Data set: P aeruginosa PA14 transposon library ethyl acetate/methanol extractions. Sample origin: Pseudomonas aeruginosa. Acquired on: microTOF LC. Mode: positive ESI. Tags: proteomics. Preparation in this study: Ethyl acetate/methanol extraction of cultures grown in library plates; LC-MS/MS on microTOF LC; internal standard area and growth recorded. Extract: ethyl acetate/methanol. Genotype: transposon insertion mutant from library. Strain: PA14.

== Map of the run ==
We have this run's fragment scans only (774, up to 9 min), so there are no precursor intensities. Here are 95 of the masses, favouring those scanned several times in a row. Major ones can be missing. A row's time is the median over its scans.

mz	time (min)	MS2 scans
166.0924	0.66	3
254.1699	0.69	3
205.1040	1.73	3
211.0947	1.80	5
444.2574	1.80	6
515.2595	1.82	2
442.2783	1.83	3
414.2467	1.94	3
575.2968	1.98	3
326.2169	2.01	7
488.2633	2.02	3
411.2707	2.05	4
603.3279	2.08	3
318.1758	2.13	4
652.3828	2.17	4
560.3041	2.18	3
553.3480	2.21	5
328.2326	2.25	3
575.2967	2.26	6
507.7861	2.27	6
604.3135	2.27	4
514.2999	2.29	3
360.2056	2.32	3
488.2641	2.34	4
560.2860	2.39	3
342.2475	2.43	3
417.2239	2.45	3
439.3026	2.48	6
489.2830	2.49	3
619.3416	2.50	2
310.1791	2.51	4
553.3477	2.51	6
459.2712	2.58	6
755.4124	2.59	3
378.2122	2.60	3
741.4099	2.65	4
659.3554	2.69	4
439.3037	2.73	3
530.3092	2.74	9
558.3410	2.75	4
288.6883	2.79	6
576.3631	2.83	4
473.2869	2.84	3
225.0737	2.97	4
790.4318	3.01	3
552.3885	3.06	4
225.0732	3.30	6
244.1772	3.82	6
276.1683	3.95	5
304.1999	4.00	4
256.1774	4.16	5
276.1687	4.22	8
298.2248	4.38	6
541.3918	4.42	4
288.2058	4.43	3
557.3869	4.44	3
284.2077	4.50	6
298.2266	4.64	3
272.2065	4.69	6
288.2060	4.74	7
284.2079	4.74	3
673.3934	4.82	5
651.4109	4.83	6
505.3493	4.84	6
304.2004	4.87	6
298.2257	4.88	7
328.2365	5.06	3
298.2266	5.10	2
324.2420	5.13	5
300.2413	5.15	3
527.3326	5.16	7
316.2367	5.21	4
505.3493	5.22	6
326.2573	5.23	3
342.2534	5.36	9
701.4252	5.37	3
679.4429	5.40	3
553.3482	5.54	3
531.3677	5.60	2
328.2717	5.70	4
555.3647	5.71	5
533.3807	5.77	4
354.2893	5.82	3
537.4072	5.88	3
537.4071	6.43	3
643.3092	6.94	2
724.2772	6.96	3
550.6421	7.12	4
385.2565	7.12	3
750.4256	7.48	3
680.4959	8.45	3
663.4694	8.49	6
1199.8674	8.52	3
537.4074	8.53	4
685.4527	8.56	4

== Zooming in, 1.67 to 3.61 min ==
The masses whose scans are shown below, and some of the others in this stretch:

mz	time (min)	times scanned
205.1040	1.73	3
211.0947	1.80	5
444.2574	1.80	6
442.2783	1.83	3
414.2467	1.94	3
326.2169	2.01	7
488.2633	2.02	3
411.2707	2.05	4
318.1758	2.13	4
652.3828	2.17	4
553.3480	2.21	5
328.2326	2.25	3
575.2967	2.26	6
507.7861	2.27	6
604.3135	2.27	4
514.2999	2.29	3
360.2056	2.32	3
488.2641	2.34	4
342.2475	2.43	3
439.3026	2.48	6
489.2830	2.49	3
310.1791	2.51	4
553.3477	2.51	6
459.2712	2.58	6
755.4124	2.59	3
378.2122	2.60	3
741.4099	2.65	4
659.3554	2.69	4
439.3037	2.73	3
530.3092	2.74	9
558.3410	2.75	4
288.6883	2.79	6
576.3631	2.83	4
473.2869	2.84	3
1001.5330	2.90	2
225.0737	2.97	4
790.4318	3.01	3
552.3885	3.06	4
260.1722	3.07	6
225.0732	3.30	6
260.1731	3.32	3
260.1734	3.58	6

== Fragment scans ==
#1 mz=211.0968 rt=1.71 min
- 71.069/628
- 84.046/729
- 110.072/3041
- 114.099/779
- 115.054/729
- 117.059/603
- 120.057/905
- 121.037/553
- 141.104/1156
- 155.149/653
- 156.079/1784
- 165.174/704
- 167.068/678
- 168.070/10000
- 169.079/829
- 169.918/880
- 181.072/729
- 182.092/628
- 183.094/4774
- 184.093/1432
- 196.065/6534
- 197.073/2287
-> Best ion formula, uncertain: C11H15O4+. This spectrum alone may not be enough to confirm it. Much of the strong signal is not assigned to this ion.

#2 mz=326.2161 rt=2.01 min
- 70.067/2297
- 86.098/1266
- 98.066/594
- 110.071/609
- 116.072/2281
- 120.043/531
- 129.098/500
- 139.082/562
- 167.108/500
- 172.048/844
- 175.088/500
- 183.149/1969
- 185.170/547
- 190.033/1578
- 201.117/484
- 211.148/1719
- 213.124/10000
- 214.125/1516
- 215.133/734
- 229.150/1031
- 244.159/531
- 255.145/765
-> Best ion formula, uncertain: C21H28NO2+. This scan alone may not settle the call. Much of the strong signal is not assigned to this ion.

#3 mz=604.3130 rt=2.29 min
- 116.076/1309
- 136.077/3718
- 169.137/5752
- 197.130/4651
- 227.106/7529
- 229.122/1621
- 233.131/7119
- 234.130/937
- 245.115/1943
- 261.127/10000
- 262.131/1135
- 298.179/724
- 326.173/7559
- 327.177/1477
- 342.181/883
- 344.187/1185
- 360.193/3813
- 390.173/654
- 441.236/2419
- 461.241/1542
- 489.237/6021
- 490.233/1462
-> Best ion formula, uncertain: C29H43N6O8+. The selected precursor is its M+1 isotope peak. (p = 0.70)

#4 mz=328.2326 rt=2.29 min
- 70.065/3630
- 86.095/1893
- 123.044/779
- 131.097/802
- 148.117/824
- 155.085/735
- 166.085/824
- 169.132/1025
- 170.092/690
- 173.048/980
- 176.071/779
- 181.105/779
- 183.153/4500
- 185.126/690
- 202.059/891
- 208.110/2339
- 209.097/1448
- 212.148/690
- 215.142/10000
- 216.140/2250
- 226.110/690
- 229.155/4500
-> Best ion formula, uncertain: C14H34NO7+. This spectrum alone may not be enough to confirm it. Much of the strong signal is not assigned to this ion.

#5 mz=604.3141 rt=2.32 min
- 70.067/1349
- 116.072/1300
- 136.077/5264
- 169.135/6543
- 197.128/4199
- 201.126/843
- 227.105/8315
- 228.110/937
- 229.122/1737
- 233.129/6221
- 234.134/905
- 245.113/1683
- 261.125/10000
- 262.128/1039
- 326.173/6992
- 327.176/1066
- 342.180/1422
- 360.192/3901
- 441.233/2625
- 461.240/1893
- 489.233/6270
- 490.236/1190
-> Tentatively CC(C)C(N)C(=O)N1CCCC1C(=O)NC(Cc1ccc(O)cc1)C(=O)N1CCCC1C(=O)NC(CCC(N)=O)C(=O)O or a related isomer (C29H42N6O8, [M+H]+). The selected precursor is its M+1 isotope peak. (p = 0.64)

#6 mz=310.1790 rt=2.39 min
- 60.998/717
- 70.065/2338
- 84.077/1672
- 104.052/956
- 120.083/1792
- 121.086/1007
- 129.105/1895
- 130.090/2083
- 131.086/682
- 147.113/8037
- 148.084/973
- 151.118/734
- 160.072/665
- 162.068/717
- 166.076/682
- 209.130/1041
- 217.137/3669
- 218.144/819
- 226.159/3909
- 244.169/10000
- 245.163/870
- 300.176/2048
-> Best ion formula, uncertain: C15H24N3O4+. This spectrum alone may not be enough to confirm it.

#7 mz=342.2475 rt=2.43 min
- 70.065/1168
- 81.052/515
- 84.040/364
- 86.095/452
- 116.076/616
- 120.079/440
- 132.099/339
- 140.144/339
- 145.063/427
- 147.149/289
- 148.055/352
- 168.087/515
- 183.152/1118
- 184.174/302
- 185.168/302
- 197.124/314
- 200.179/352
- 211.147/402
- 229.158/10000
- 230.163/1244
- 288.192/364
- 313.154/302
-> Best ion formula, uncertain: C22H32NO2+. This scan alone may not settle the call. (p = 0.54).
Annotated peaks: m/z 70.065 C4H8N+; m/z 86.095 C5H12N+; m/z 145.063 C10H9O+ (C12H23NO lost); m/z 211.147 C16H19+ (C6H13NO2 lost); m/z 229.158 C16H21O+ (C6H11NO lost)

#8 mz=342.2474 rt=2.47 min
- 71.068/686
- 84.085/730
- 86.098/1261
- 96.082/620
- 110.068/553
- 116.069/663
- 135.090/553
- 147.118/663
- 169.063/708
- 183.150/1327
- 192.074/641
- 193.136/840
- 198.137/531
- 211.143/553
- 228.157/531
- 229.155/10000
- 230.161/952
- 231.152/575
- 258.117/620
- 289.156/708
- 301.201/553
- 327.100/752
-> Best ion formula, uncertain: C22H32NO2+. This scan alone may not settle the call. Much of the strong signal is not assigned to this ion.

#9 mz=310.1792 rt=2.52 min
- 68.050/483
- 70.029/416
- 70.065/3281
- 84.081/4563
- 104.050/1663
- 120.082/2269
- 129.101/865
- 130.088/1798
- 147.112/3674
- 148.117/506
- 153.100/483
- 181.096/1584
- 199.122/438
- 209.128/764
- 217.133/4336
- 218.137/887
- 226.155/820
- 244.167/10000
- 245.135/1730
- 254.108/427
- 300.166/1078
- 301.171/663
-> Best ion formula, uncertain: C15H24N3O4+. This spectrum alone may not be enough to confirm it. (p = 0.77).
Ranked candidates for C15H23N3O4 [M+H]+: 0.47 Pro-Pro-Pro, O=C(O)C1CCCN1C(=O)C1CCCN1C(=O)C1CCCN1; 0.53 not listed
Annotated peaks: m/z 68.050 C4H6N+; m/z 70.029 C3H4NO+; m/z 70.065 C4H8N+; m/z 84.081 C5H10N+; m/z 104.050 C7H6N+; m/z 120.082 C8H10N+ (C7H14N2O4 lost); m/z 129.101 C6H13N2O+ (C9H11NO3 lost); m/z 147.112 C6H15N2O2+ (C9H9NO2 lost); m/z 153.100 C8H13N2O+ (C7H11NO3 lost); m/z 181.096 C9H13N2O2+ (C6H11NO2 lost); m/z 199.122 C13H15N2+; m/z 209.128 C11H17N2O2+ (C4H7NO2 lost); m/z 217.133 C13H17N2O+ (C2H7NO3 lost); m/z 226.155 C11H20N3O2+ (C4H4O2 lost); m/z 244.167 C11H22N3O3+ (C4H2O lost)

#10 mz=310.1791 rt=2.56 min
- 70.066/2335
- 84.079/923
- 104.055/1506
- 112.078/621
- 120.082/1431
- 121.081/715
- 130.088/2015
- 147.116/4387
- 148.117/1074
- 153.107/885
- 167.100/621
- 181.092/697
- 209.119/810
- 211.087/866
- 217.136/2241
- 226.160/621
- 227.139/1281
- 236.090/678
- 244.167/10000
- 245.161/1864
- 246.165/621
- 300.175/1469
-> Best ion formula, uncertain: C15H24N3O4+. This spectrum alone may not be enough to confirm it. (p = 0.68).
Ranked candidates for C15H23N3O4 [M+H]+: 0.41 Pro-Pro-Pro, O=C(O)C1CCCN1C(=O)C1CCCN1C(=O)C1CCCN1; 0.59 not listed
Annotated peaks: m/z 70.066 C4H8N+; m/z 84.079 C5H10N+; m/z 120.082 C8H10N+ (C7H14N2O4 lost); m/z 130.088 C6H12NO2+ (C9H12N2O2 lost); m/z 147.116 C11H15+ (C4H9N3O4 lost); m/z 209.119 C12H17O3+ (C3H7N3O lost); m/z 211.087 C13H11N2O+; m/z 217.136 C13H17N2O+ (C2H7NO3 lost); m/z 227.139 C11H19N2O3+ (C4H5NO lost); m/z 236.090 C12H14NO4+ (C3H10N2 lost); m/z 244.167 C11H22N3O3+ (C4H2O lost)

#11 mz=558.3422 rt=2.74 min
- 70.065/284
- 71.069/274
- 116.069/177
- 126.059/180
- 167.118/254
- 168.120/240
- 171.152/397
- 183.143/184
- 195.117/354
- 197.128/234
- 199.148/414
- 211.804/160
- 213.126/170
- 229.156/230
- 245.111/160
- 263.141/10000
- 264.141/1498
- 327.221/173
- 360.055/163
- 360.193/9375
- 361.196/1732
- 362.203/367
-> Best ion formula, uncertain: C28H44N7O5+. This ion alone may not settle the call. (p = 0.89).
Annotated peaks: m/z 199.148 C15H19+; m/z 360.193 C19H26N3O4+ (C9H18N4O lost)

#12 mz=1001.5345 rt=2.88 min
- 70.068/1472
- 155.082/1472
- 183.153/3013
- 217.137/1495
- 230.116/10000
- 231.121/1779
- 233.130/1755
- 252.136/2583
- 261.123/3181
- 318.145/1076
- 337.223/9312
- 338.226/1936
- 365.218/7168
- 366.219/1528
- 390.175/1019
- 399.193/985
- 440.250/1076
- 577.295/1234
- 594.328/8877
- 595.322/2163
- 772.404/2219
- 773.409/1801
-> Best ion formula, uncertain: C47H73N10O14+. This spectrum alone may not be enough to confirm it. (p = 0.58).
Ranked candidates for C47H72N10O14 [M+H]+: 0.23 CC(C)CC(NC(=O)C(NC(=O)C1CCCN1C(=O)C(CCC(=O)O)NC(=O)C(CCC(N)=O)NC(=O)C(N)Cc1ccc(O)cc1)C(C)C)C(=O)NCC(=O)N1CCCC1C(=O)NC(C(=O)O)C(C)C; 0.77 not listed
Annotated peaks: m/z 155.082 C7H11N2O2+

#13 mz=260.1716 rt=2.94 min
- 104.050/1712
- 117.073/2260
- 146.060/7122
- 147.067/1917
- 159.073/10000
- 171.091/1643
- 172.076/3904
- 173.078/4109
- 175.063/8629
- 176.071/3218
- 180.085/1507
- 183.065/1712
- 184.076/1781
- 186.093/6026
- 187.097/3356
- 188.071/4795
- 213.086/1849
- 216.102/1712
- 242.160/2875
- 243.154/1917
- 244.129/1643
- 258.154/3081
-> Reads as calcium adduct ion (CaC15H26N+). This scan alone may not settle the call. (p = 0.59)

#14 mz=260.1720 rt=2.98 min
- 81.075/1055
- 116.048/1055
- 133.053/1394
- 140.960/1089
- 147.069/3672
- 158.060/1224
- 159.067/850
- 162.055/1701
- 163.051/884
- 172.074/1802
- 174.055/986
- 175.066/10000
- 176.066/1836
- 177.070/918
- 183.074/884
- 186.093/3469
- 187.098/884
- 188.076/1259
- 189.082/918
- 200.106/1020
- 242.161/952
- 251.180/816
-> Reads as calcium adduct ion (CaC15H26N+). This scan alone may not settle the call. (p = 0.61)

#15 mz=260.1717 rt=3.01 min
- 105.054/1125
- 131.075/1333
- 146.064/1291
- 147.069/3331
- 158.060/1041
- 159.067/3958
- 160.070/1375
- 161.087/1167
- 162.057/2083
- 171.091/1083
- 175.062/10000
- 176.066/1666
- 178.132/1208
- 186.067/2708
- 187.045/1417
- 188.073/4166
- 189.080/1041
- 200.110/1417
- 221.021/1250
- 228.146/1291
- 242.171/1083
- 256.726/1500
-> Reads as calcium adduct ion (CaC15H26N+). This scan alone may not settle the call. (p = 0.66)

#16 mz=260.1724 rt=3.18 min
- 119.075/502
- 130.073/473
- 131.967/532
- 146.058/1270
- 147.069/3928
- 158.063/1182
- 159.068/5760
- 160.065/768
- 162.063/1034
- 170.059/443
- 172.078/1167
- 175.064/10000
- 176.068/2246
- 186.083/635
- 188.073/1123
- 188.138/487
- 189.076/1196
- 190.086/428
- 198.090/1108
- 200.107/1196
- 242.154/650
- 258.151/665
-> Reads as calcium adduct ion (CaC15H26N+). This scan alone may not settle the call. (p = 0.53)

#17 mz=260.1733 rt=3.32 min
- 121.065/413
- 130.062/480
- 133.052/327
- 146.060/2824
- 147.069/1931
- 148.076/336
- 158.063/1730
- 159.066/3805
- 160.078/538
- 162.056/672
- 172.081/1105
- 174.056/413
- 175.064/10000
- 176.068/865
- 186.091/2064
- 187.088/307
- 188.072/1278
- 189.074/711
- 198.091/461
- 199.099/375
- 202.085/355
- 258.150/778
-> Reads as calcium adduct ion (CaC15H26N+). (p = 0.82)

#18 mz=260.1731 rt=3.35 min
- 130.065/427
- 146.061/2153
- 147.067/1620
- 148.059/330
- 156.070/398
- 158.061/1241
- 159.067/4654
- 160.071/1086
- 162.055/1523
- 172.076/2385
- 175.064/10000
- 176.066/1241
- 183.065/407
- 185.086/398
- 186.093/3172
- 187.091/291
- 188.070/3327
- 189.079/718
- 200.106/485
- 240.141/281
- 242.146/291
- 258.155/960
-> Reads as calcium adduct ion (CaC15H26N+). (p = 0.82)

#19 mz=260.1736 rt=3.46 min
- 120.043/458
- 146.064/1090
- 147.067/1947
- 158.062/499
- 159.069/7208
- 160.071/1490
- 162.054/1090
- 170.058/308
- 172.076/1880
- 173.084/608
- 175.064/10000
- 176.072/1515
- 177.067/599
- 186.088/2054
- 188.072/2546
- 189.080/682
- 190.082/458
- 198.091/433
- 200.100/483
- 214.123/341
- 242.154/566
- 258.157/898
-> Reads as calcium adduct ion (CaC15H26N+). This scan alone may not settle the call. (p = 0.70)

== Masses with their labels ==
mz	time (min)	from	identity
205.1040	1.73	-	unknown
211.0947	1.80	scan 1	tentatively C11H15O4+ (the spectrum may be mixed)
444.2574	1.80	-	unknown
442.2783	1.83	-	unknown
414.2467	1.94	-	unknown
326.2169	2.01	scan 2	tentatively C21H28NO2+ (the spectrum may be mixed)
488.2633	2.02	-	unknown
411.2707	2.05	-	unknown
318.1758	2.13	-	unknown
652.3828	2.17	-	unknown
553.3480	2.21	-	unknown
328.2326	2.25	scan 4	tentatively C14H34NO7+ (the spectrum may be mixed)
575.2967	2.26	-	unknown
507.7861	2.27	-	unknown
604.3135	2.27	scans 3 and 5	perhaps an isotope peak of C29H43N6O8+
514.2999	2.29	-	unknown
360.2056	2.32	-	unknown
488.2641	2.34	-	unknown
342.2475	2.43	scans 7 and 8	tentatively C22H32NO2+
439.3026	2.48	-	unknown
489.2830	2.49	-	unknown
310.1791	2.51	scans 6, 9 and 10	tentatively C15H24N3O4+
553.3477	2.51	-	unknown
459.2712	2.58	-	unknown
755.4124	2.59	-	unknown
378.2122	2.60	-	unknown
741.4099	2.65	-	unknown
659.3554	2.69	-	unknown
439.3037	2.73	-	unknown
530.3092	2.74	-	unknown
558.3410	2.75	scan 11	tentatively C28H44N7O5+
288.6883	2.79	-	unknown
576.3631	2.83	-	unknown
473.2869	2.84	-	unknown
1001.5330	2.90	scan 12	tentatively C47H73N10O14+
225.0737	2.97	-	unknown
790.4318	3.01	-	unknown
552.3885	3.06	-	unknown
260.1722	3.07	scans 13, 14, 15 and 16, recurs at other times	probably a calcium adduct ion (perhaps background, or a peak's tail)
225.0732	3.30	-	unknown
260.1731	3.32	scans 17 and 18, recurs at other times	probably a calcium adduct ion (perhaps background, or a peak's tail)
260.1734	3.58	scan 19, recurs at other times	probably a calcium adduct ion (perhaps background, or a peak's tail)